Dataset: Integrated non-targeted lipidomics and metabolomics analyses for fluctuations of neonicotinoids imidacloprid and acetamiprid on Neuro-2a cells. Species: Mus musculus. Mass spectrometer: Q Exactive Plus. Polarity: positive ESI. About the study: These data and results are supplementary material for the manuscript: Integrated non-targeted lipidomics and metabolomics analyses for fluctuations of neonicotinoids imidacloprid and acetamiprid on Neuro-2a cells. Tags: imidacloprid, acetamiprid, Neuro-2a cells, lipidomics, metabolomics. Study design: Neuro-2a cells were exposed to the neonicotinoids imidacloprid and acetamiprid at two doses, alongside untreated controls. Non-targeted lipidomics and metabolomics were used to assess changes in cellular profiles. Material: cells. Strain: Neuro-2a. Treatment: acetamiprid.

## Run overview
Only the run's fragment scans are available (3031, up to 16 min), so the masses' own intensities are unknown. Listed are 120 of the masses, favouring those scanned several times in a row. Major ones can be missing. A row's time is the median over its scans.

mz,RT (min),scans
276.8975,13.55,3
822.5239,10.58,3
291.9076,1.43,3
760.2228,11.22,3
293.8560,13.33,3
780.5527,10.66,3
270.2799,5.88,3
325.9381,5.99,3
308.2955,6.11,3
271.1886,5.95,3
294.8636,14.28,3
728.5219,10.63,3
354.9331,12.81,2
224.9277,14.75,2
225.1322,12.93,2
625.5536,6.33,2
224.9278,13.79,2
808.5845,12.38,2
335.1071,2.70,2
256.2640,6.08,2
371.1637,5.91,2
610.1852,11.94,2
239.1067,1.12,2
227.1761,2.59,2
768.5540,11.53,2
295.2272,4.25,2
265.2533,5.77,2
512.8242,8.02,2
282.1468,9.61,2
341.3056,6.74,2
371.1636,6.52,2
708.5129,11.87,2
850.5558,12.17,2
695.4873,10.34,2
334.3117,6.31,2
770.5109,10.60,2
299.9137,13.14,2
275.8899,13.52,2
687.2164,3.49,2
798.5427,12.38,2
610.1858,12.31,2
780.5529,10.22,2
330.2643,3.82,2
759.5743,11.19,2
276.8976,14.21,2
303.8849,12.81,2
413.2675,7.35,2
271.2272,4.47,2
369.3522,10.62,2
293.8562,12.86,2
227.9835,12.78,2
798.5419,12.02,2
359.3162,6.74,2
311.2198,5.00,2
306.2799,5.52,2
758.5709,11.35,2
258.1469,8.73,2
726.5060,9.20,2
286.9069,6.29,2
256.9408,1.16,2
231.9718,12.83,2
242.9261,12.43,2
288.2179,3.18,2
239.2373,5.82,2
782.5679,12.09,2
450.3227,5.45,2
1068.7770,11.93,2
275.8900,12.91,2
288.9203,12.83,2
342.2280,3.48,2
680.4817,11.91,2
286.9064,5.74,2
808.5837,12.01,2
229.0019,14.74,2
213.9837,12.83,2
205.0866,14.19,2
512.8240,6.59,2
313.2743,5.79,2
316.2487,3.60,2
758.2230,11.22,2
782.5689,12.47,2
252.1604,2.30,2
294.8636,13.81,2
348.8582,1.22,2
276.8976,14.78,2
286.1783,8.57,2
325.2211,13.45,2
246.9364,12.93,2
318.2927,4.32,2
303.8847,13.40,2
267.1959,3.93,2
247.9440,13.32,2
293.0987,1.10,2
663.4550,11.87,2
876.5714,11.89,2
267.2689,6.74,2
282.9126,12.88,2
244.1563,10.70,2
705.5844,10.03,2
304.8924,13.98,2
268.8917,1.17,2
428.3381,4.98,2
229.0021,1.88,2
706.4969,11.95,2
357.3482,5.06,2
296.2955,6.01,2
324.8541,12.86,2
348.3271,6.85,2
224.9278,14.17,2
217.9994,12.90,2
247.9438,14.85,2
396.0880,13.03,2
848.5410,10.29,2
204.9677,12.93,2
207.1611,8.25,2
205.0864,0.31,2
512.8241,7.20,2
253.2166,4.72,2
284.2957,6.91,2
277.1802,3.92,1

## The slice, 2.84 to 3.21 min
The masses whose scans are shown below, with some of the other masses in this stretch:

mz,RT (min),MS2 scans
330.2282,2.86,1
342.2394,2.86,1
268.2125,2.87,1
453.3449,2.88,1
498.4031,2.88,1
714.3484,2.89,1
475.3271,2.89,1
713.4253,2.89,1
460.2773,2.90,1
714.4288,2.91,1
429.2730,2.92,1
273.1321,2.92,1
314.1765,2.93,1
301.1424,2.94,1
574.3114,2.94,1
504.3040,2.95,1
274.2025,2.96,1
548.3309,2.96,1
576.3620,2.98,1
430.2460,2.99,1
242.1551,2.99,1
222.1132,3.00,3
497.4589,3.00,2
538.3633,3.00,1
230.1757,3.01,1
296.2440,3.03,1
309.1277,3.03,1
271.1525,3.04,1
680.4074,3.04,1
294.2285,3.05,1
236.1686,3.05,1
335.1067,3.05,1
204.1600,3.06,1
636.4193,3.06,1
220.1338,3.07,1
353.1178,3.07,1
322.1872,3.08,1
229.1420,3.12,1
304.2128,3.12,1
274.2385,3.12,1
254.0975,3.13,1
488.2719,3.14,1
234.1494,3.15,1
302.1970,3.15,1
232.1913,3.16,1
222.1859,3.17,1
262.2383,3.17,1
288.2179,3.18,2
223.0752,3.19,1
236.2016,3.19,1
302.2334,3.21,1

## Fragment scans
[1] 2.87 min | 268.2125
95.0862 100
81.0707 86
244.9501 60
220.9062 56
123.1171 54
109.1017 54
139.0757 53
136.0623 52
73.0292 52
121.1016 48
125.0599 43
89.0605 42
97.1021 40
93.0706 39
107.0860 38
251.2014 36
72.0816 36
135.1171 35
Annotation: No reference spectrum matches. Formula: undetermined.

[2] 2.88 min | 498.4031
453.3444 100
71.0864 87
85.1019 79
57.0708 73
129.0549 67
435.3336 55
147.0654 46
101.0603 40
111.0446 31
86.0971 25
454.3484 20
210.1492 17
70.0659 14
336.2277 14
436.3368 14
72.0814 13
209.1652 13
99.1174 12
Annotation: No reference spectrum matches. Formula: undetermined. Small ions: 129.0549 C6H9O3+, 111.0446 C6H7O2+, 101.0603 C5H9O2+, 99.1174 C7H15+, 86.0971 C5H12N+, 85.1019 C6H13+, 72.0814 C4H10N+, 71.0864 C5H11+, 70.0659 C4H8N+, 57.0708 C4H9+. Often a marker: 86.0971 (leucine or isoleucine immonium); isomers are possible.

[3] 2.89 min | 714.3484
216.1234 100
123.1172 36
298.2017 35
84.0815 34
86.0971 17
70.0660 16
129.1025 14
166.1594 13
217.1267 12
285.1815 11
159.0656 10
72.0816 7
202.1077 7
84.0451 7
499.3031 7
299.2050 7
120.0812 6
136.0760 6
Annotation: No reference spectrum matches. Formula: undetermined. Small ions: 166.1594 C11H20N+, 129.1025 C6H13N2O+, 123.1172 C9H15+, 120.0812 C8H10N+, 86.0971 C5H12N+, 84.0815 C5H10N+, 84.0451 C4H6NO+, 72.0816 C4H10N+, 70.0660 C4H8N+. Often a marker: 86.0971 (leucine or isoleucine immonium), 84.0815 (lysine or pipecolate immonium), 70.0660 (proline immonium); isomers are possible.

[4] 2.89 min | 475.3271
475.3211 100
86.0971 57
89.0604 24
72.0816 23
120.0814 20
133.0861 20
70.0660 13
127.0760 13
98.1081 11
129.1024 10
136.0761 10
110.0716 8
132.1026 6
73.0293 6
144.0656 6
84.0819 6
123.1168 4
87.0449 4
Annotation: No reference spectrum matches. Formula: undetermined. Small ions: 144.0656 C6H10NO3+, 136.0761 C8H10NO+, 132.1026 C6H14NO2+, 127.0760 C7H11O2+, 123.1168 C9H15+, 120.0814 C8H10N+, 110.0716 C5H8N3+, 89.0604 C4H9O2+, 87.0449 C4H7O2+, 86.0971 C5H12N+, 73.0293 C3H5O2+, 72.0816 C4H10N+, 70.0660 C4H8N+. Often a marker: 136.0761 (tyrosine immonium), 120.0814 (phenylalanine immonium), 89.0604 (polyethylene glycol unit); isomers are possible.

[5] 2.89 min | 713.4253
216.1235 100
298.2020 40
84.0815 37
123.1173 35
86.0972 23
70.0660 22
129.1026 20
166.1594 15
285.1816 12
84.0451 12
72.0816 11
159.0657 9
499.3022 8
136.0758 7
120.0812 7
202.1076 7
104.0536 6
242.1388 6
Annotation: Tentative composition C36H61N2O12+. Confidence 0.67.
Peak formulas, by exact mass: 70.0660 C4H8N+ | 72.0816 C4H10N+ | 84.0451 C4H6NO+ | 84.0815 C5H10N+ | 86.0972 C5H12N+ | 120.0812 C8H10N+ | 123.1173 C9H15+ | 129.1026 C6H13N2O+ | 136.0758 C8H10NO+ | 159.0657 C7H11O4+ | 166.1594 C11H20N+ | 202.1076 C9H16NO4+ | 216.1235 C10H18NO4+ | 285.1816 C14H25N2O4+ | 298.2020 C16H28NO4+ | 499.3022 C25H43N2O8+

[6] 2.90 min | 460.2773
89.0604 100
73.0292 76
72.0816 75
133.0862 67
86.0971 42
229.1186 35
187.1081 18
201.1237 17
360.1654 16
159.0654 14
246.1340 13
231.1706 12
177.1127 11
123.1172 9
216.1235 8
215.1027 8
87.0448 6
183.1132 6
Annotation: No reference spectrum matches. Formula: undetermined. Small ions: 123.1172 C9H15+, 89.0604 C4H9O2+, 87.0448 C4H7O2+, 86.0971 C5H12N+, 73.0292 C3H5O2+, 72.0816 C4H10N+. Often a marker: 89.0604 (polyethylene glycol unit), 86.0971 (leucine or isoleucine immonium); isomers are possible.

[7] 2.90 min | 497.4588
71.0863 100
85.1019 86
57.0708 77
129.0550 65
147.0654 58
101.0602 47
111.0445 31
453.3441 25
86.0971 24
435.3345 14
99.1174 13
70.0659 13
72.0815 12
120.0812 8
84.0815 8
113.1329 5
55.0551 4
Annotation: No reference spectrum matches. Formula: undetermined. Small ions: 129.0550 C6H9O3+, 120.0812 C8H10N+, 113.1329 C8H17+, 111.0445 C6H7O2+, 101.0602 C5H9O2+, 99.1174 C7H15+, 86.0971 C5H12N+, 85.1019 C6H13+, 84.0815 C5H10N+, 72.0815 C4H10N+, 71.0863 C5H11+, 70.0659 C4H8N+, 57.0708 C4H9+. Often a marker: 86.0971 (leucine or isoleucine immonium); isomers are possible.

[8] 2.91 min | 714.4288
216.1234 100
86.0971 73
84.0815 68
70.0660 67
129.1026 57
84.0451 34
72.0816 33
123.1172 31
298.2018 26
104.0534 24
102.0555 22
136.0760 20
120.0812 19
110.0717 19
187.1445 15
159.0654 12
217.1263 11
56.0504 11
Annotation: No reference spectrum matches. Formula: undetermined. Small ions: 129.1026 C6H13N2O+, 123.1172 C9H15+, 120.0812 C8H10N+, 110.0717 C5H8N3+, 102.0555 C4H8NO2+, 86.0971 C5H12N+, 84.0815 C5H10N+, 84.0451 C4H6NO+, 72.0816 C4H10N+, 70.0660 C4H8N+, 56.0504 C3H6N+. Often a marker: 120.0812 (phenylalanine immonium), 110.0717 (histidine immonium), 86.0971 (leucine or isoleucine immonium); isomers are possible.

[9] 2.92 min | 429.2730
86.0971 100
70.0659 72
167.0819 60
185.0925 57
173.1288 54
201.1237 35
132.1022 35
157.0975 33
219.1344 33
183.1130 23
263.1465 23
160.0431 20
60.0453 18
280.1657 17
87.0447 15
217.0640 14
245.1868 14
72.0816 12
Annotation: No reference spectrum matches. Formula candidates: C23H38N2NaO4+ 0.09; C18H42N2O7P+ 0.08. Small ions: 132.1022 C6H14NO2+, 87.0447 C4H7O2+, 86.0971 C5H12N+, 72.0816 C4H10N+, 70.0659 C4H8N+, 60.0453 C2H6NO+. Often a marker: 86.0971 (leucine or isoleucine immonium), 70.0659 (proline immonium); isomers are possible.

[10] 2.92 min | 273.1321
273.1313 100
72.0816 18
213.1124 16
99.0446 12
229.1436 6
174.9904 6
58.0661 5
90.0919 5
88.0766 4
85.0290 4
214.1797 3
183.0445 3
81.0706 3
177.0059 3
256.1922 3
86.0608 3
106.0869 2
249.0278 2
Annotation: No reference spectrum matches. Formula: undetermined. Neutral losses: CO2 to 229.1436, C2H4O2 to 213.1124. Small ions: 106.0869 C4H12NO2+, 99.0446 C5H7O2+, 90.0919 C4H12NO+, 88.0766 C4H10NO+, 86.0608 C4H8NO+, 85.0290 C4H5O2+, 81.0706 C6H9+, 72.0816 C4H10N+, 58.0661 C3H8N+.

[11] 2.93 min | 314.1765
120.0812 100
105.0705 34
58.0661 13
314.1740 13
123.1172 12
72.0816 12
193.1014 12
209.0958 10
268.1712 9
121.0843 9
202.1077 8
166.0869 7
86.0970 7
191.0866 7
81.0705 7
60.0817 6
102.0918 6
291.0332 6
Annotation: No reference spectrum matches. Formula candidates: C19H24NO3+ 0.80. Top candidate: [M+H]+ of C19H23NO3. Under C19H24NO3+: assigned ions: 268.1712 C18H22NO+, 193.1014 C15H13+, 166.0869 C9H12NO2+, 123.1172 C9H15+, 120.0812 C8H10N+, 105.0705 C8H9+, 102.0918 C5H12NO+, 86.0970 C5H12N+, 81.0705 C6H9+, 72.0816 C4H10N+, 60.0817 C3H10N+, 58.0661 C3H8N+.

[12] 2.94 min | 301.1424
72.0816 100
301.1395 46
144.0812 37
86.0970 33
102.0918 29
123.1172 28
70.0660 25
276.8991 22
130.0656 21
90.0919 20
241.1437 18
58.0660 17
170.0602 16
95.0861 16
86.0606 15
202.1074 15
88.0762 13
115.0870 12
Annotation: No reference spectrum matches. Formula: undetermined. Small ions: 144.0812 C10H10N+, 130.0656 C9H8N+, 123.1172 C9H15+, 115.0870 C5H11N2O+, 102.0918 C5H12NO+, 95.0861 C7H11+, 90.0919 C4H12NO+, 88.0762 C4H10NO+, 86.0970 C5H12N+, 86.0606 C4H8NO+, 72.0816 C4H10N+, 70.0660 C4H8N+, 58.0660 C3H8N+. Often a marker: 130.0656 (indole methylene), 86.0970 (leucine or isoleucine immonium), 70.0660 (proline immonium); isomers are possible.

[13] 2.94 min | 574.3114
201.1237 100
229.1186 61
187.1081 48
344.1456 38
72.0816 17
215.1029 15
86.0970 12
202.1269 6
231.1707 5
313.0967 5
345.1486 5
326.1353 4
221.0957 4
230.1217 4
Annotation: Tentative composition C25H44N5O10+. The call may need more than this one scan. Confidence 0.57.
Peak formulas, by exact mass: 72.0816 C4H10N+ | 86.0970 C5H12N+ | 187.1081 C8H15N2O3+ | 201.1237 C9H17N2O3+ | 215.1029 C9H15N2O4+ | 229.1186 C10H17N2O4+ | 231.1707 C11H23N2O3+ | 326.1353 C14H20N3O6+ | 344.1456 C14H22N3O7+

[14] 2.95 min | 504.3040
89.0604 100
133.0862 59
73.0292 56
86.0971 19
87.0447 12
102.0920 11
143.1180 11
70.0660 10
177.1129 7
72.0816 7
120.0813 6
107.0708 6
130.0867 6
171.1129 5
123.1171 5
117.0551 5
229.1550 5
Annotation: Likely formula C21H42O12 ([M+NH4]+, ion C21H46NO12+). Confidence 0.89. Class: Carboxylic acids and derivatives.
Peak formulas, by exact mass: 73.0292 C3H5O2+ | 87.0447 C4H7O2+ | 89.0604 C4H9O2+ | 107.0708 C4H11O3+ | 117.0551 C5H9O3+ | 123.1171 C9H15+ | 133.0862 C6H13O3+ | 177.1129 C8H17O4+

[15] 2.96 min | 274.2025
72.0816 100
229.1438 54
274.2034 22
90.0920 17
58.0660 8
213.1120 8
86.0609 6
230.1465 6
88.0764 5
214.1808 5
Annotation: Tentative composition C14H28NO4+. Confidence 0.72.
Peak formulas, by exact mass: 58.0660 C3H8N+ | 72.0816 C4H10N+ | 86.0609 C4H8NO+ | 88.0764 C4H10NO+ | 90.0920 C4H12NO+ | 214.1808 C12H24NO2+ (C2H4O2 lost) | 229.1438 C12H21O4+ (C2H7N lost) | 274.2034 C14H28NO4+ precursor

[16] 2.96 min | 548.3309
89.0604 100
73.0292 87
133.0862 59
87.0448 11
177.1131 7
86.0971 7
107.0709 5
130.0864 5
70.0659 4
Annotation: Likely formula C23H46O13 ([M+NH4]+, ion C23H50NO13+). Confidence 0.87. Class: Carboxylic acids and derivatives.
Peak formulas, by exact mass: 73.0292 C3H5O2+ | 87.0448 C4H7O2+ | 89.0604 C4H9O2+ | 107.0709 C4H11O3+ | 133.0862 C6H13O3+ | 177.1131 C8H17O4+
Candidates for C23H46O13 [M+NH4]+, with the chance of each: O=COCCOCCOCCOCCOCCOCCOCCOCCOCCOCCOCCO (in silico), p=20% | not listed, p=80%

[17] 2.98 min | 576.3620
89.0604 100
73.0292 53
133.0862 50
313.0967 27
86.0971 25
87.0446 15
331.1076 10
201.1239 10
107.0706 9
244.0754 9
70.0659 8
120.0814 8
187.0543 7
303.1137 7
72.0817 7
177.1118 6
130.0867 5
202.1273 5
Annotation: Tentative composition C25H54NO13+. A better scan would help confirm this. Confidence 0.70.
Peak formulas, by exact mass: 73.0292 C3H5O2+ | 87.0446 C4H7O2+ | 89.0604 C4H9O2+ | 107.0706 C4H11O3+ | 133.0862 C6H13O3+

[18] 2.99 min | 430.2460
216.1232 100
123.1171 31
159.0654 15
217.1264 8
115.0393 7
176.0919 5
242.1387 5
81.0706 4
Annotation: [M+H]+ of C21H35NO8, probably COC(=O)CCC(=O)OCCN1C(C)(C)CC(OC(=O)CCC(=O)OC)CC1(C)C. Confidence 0.78. Class: Carboxylic acids and derivatives.
Peak formulas, by exact mass: 81.0706 C6H9+ | 115.0393 C5H7O3+ (*C(=O)CCC(=O)OC) | 123.1171 C9H15+ | 159.0654 C7H11O4+ (*CCOC(=O)CCC(=O)OC) | 176.0919 C7H14NO4+ | 216.1232 C10H18NO4+
Candidates for C21H35NO8 [M+H]+, with the chance of each: COC(=O)CCC(=O)OCCN1C(C)(C)CC(OC(=O)CCC(=O)OC)CC1(C)C, p=78% | not listed, p=22%

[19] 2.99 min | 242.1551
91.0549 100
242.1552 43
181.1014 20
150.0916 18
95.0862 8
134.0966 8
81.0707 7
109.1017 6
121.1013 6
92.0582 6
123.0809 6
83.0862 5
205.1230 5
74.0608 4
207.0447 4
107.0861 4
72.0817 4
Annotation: Tentative composition C16H20NO+. Confidence 0.89. Class: Benzene and substituted derivatives.
Peak formulas, by exact mass: 72.0817 C4H10N+ | 74.0608 C3H8NO+ | 81.0707 C6H9+ | 83.0862 C6H11+ | 91.0549 C7H7+ | 95.0862 C7H11+ | 107.0861 C8H11+ | 109.1017 C8H13+ | 121.1013 C9H13+ | 123.0809 C8H11O+ | 134.0966 C9H12N+ | 150.0916 C9H12NO+ (C7H8 lost) | 181.1014 C14H13+ (C2H7NO lost) | 242.1552 C16H20NO+ precursor

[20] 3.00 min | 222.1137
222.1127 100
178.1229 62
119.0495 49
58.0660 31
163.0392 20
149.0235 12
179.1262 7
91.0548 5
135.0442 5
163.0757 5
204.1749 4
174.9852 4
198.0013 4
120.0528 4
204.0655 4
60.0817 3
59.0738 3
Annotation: Ion formula C12H16NO3+; adduct and structure open. Confidence 1.00.
Peak formulas, by exact mass: 58.0660 C3H8N+ | 60.0817 C3H10N+ | 91.0548 C7H7+ | 119.0495 C8H7O+ | 135.0442 C8H7O2+ (C4H9NO lost) | 149.0235 C8H5O3+ (C4H11N lost) | 163.0392 C9H7O3+ (C3H9N lost) | 163.0757 C10H11O2+ (C2H5NO lost) | 178.1229 C11H16NO+ (CO2 lost) | 222.1127 C12H16NO3+ precursor
Candidates for C12H16NO3 [M]+, with the chance of each: C[N+](C)(C)CC(=O)c1ccc(C(=O)O)cc1 (in silico), p=9% | C[N+](C)(C)C(C(=O)O)C(=O)c1ccccc1 (in silico), p=7% | not listed, p=84%

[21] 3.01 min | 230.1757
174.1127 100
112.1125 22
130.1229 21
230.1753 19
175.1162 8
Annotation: [M+H]+ of C12H23NO3, probably Icaridin, CCC(C)OC(=O)N1CCCCC1CCO. Confidence 0.81. Class: Piperidines.
Peak formulas, by exact mass: 112.1125 C7H14N+ | 130.1229 C7H16NO+ (*N1CCCCC1CCO) | 174.1127 C8H16NO3+ (*OC(=O)N1CCCCC1CCO) | 230.1753 C12H24NO3+ precursor
Candidates for C12H23NO3 [M+H]+, with the chance of each: Icaridin, CCC(C)OC(=O)N1CCCCC1CCO, p=81% | not listed, p=19%

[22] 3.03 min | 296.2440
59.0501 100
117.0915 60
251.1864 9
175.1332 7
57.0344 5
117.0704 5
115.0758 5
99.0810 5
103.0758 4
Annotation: Tentative composition C14H34NO5+. Confidence 0.63.
Peak formulas, by exact mass: 57.0344 C3H5O+ | 59.0501 C3H7O+ | 99.0810 C6H11O+ | 103.0758 C5H11O2+ | 115.0758 C6H11O2+ | 117.0704 C9H9+ | 117.0915 C6H13O2+ | 251.1864 C12H27O5+ (C2H7N lost)
Candidates for C14H30O5 [M+NH4]+, with the chance of each: CCOCC(C)OCC(C)OCC(C)OCC(C)O, p=6% | 2-[2-[2-(2-ethoxypropoxy)propoxy]propoxy]propan-1-ol, CCOC(C)COC(C)COC(C)COC(C)CO, p=4% | not listed, p=90%

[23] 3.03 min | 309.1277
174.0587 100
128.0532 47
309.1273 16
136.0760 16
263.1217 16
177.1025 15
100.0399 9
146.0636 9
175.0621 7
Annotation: [M+H]+ of C15H20N2O3S, probably benzylpenilloic acid, CC1(C)SC(CNC(=O)Cc2ccccc2)NC1C(=O)O. Confidence 0.77. Class: Carboxylic acids and derivatives.
Peak formulas, by exact mass: 100.0399 C4H6NO2+ | 128.0532 C6H10NS+ | 136.0760 C8H10NO+ (*NC(=O)Cc1ccccc1) | 146.0636 C6H12NOS+ | 174.0587 C7H12NO2S+ (*CC1NC(C(=O)O)C(C)(C)S1) | 177.1025 C10H13N2O+ | 263.1217 C14H19N2OS+ (CH2O2 lost) | 309.1273 C15H21N2O3S+ precursor
Candidates for C15H20N2O3S [M+H]+, with the chance of each: benzylpenilloic acid, CC1(C)SC(CNC(=O)Cc2ccccc2)NC1C(=O)O, p=77% | not listed, p=23%

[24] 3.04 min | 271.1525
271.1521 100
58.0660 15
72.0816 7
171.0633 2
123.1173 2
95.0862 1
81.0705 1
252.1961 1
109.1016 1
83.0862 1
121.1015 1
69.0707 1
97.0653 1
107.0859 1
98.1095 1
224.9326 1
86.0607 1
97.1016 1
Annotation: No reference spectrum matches. Formula: undetermined. Small ions: 123.1173 C9H15+, 121.1015 C9H13+, 109.1016 C8H13+, 95.0862 C7H11+, 83.0862 C6H11+, 81.0705 C6H9+, 72.0816 C4H10N+, 58.0660 C3H8N+.

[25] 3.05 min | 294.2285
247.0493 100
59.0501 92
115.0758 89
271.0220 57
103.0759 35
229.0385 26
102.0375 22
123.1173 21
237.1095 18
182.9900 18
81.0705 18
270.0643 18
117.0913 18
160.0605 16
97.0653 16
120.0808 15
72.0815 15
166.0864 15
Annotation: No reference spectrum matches. Formula: undetermined. Small ions: 117.0913 C6H13O2+, 103.0759 C5H11O2+, 81.0705 C6H9+, 72.0815 C4H10N+, 59.0501 C3H7O+.

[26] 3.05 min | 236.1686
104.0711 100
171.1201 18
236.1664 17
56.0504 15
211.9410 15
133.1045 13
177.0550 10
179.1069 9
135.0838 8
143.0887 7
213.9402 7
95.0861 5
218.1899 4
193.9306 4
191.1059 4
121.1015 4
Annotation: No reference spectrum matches. Formula candidates: C11H26NO2S+ 0.54. Top candidate: [M+H]+ of C11H25NO2S. Under C11H26NO2S+: peaks explained: 171.1201 C10H19S+, 143.0887 C8H15S+, 135.0838 C6H15OS+, 133.1045 C7H17S+, 121.1015 C9H13+, 104.0711 C4H10NO2+, 95.0861 C7H11+, 56.0504 C3H6N+.

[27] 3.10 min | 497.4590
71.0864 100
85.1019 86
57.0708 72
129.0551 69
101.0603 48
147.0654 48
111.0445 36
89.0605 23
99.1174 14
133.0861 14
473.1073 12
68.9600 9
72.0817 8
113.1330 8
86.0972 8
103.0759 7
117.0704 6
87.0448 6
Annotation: Ion formula C31H61O4+; adduct and structure open. Confidence 0.95. Class: Fatty Acyls. A better scan would help confirm this.
Peak formulas, by exact mass: 57.0708 C4H9+ | 71.0864 C5H11+ | 85.1019 C6H13+ | 87.0448 C4H7O2+ | 99.1174 C7H15+ | 101.0603 C5H9O2+ | 103.0759 C5H11O2+ | 111.0445 C6H7O2+ | 113.1330 C8H17+ | 117.0704 C9H9+ | 129.0551 C6H9O3+ | 147.0654 C6H11O4+

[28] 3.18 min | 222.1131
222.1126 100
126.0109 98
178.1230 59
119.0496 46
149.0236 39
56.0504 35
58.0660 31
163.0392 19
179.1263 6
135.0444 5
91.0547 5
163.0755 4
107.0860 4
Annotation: Ion formula C12H16NO3+; adduct and structure open. Confidence 0.95.
Peak formulas, by exact mass: 56.0504 C3H6N+ | 58.0660 C3H8N+ | 91.0547 C7H7+ | 107.0860 C8H11+ | 119.0496 C8H7O+ | 135.0444 C8H7O2+ (C4H9NO lost) | 149.0236 C8H5O3+ (C4H11N lost) | 163.0392 C9H7O3+ (C3H9N lost) | 163.0755 C10H11O2+ (C2H5NO lost) | 178.1230 C11H16NO+ (CO2 lost) | 222.1126 C12H16NO3+ precursor

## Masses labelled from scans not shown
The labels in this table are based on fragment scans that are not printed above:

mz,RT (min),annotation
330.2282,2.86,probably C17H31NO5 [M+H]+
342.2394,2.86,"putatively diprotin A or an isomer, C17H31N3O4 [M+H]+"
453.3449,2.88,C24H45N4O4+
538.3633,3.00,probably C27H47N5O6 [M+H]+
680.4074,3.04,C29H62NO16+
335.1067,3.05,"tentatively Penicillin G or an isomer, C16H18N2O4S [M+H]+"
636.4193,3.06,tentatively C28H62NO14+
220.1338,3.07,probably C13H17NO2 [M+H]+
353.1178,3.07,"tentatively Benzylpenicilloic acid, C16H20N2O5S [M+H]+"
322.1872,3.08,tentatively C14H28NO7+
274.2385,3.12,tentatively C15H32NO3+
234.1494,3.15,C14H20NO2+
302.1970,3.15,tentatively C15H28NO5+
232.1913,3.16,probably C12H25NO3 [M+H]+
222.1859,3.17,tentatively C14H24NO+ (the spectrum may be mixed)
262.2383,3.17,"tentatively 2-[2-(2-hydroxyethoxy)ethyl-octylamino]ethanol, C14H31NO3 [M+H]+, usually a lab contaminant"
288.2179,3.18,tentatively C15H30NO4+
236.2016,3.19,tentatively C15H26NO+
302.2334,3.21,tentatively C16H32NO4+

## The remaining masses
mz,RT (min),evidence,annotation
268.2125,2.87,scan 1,unknown
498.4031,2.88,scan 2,unknown
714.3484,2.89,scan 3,unknown
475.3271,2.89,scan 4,unknown
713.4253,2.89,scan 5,tentatively C36H61N2O12+
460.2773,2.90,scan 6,unknown
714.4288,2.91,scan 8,unknown
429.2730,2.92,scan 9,unknown
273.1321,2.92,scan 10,unknown
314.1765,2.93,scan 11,unknown
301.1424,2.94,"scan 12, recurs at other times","unknown (perhaps background, or a peak's tail)"
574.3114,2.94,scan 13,tentatively C25H44N5O10+
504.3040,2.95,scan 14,probably C21H42O12 [M+NH4]+
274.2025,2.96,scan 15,tentatively C14H28NO4+
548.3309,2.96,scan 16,probably C23H46O13 [M+NH4]+
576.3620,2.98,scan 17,tentatively C25H54NO13+
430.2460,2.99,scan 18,"likely COC(=O)CCC(=O)OCCN1C(C)(C)CC(OC(=O)CCC(=O)OC)CC1(C)C, C21H35NO8 [M+H]+, usually a lab contaminant"
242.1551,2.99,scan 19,tentatively C16H20NO+
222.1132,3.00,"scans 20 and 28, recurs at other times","C12H16NO3+ (perhaps background, or a peak's tail)"
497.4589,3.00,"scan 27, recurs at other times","probably C31H61O4+ (perhaps background, or a peak's tail)"
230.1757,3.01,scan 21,"likely Icaridin, C12H23NO3 [M+H]+"
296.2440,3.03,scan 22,tentatively C14H34NO5+
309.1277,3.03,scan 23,"likely benzylpenilloic acid, C15H20N2O3S [M+H]+"
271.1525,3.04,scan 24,unknown
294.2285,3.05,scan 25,unknown
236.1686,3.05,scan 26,unknown
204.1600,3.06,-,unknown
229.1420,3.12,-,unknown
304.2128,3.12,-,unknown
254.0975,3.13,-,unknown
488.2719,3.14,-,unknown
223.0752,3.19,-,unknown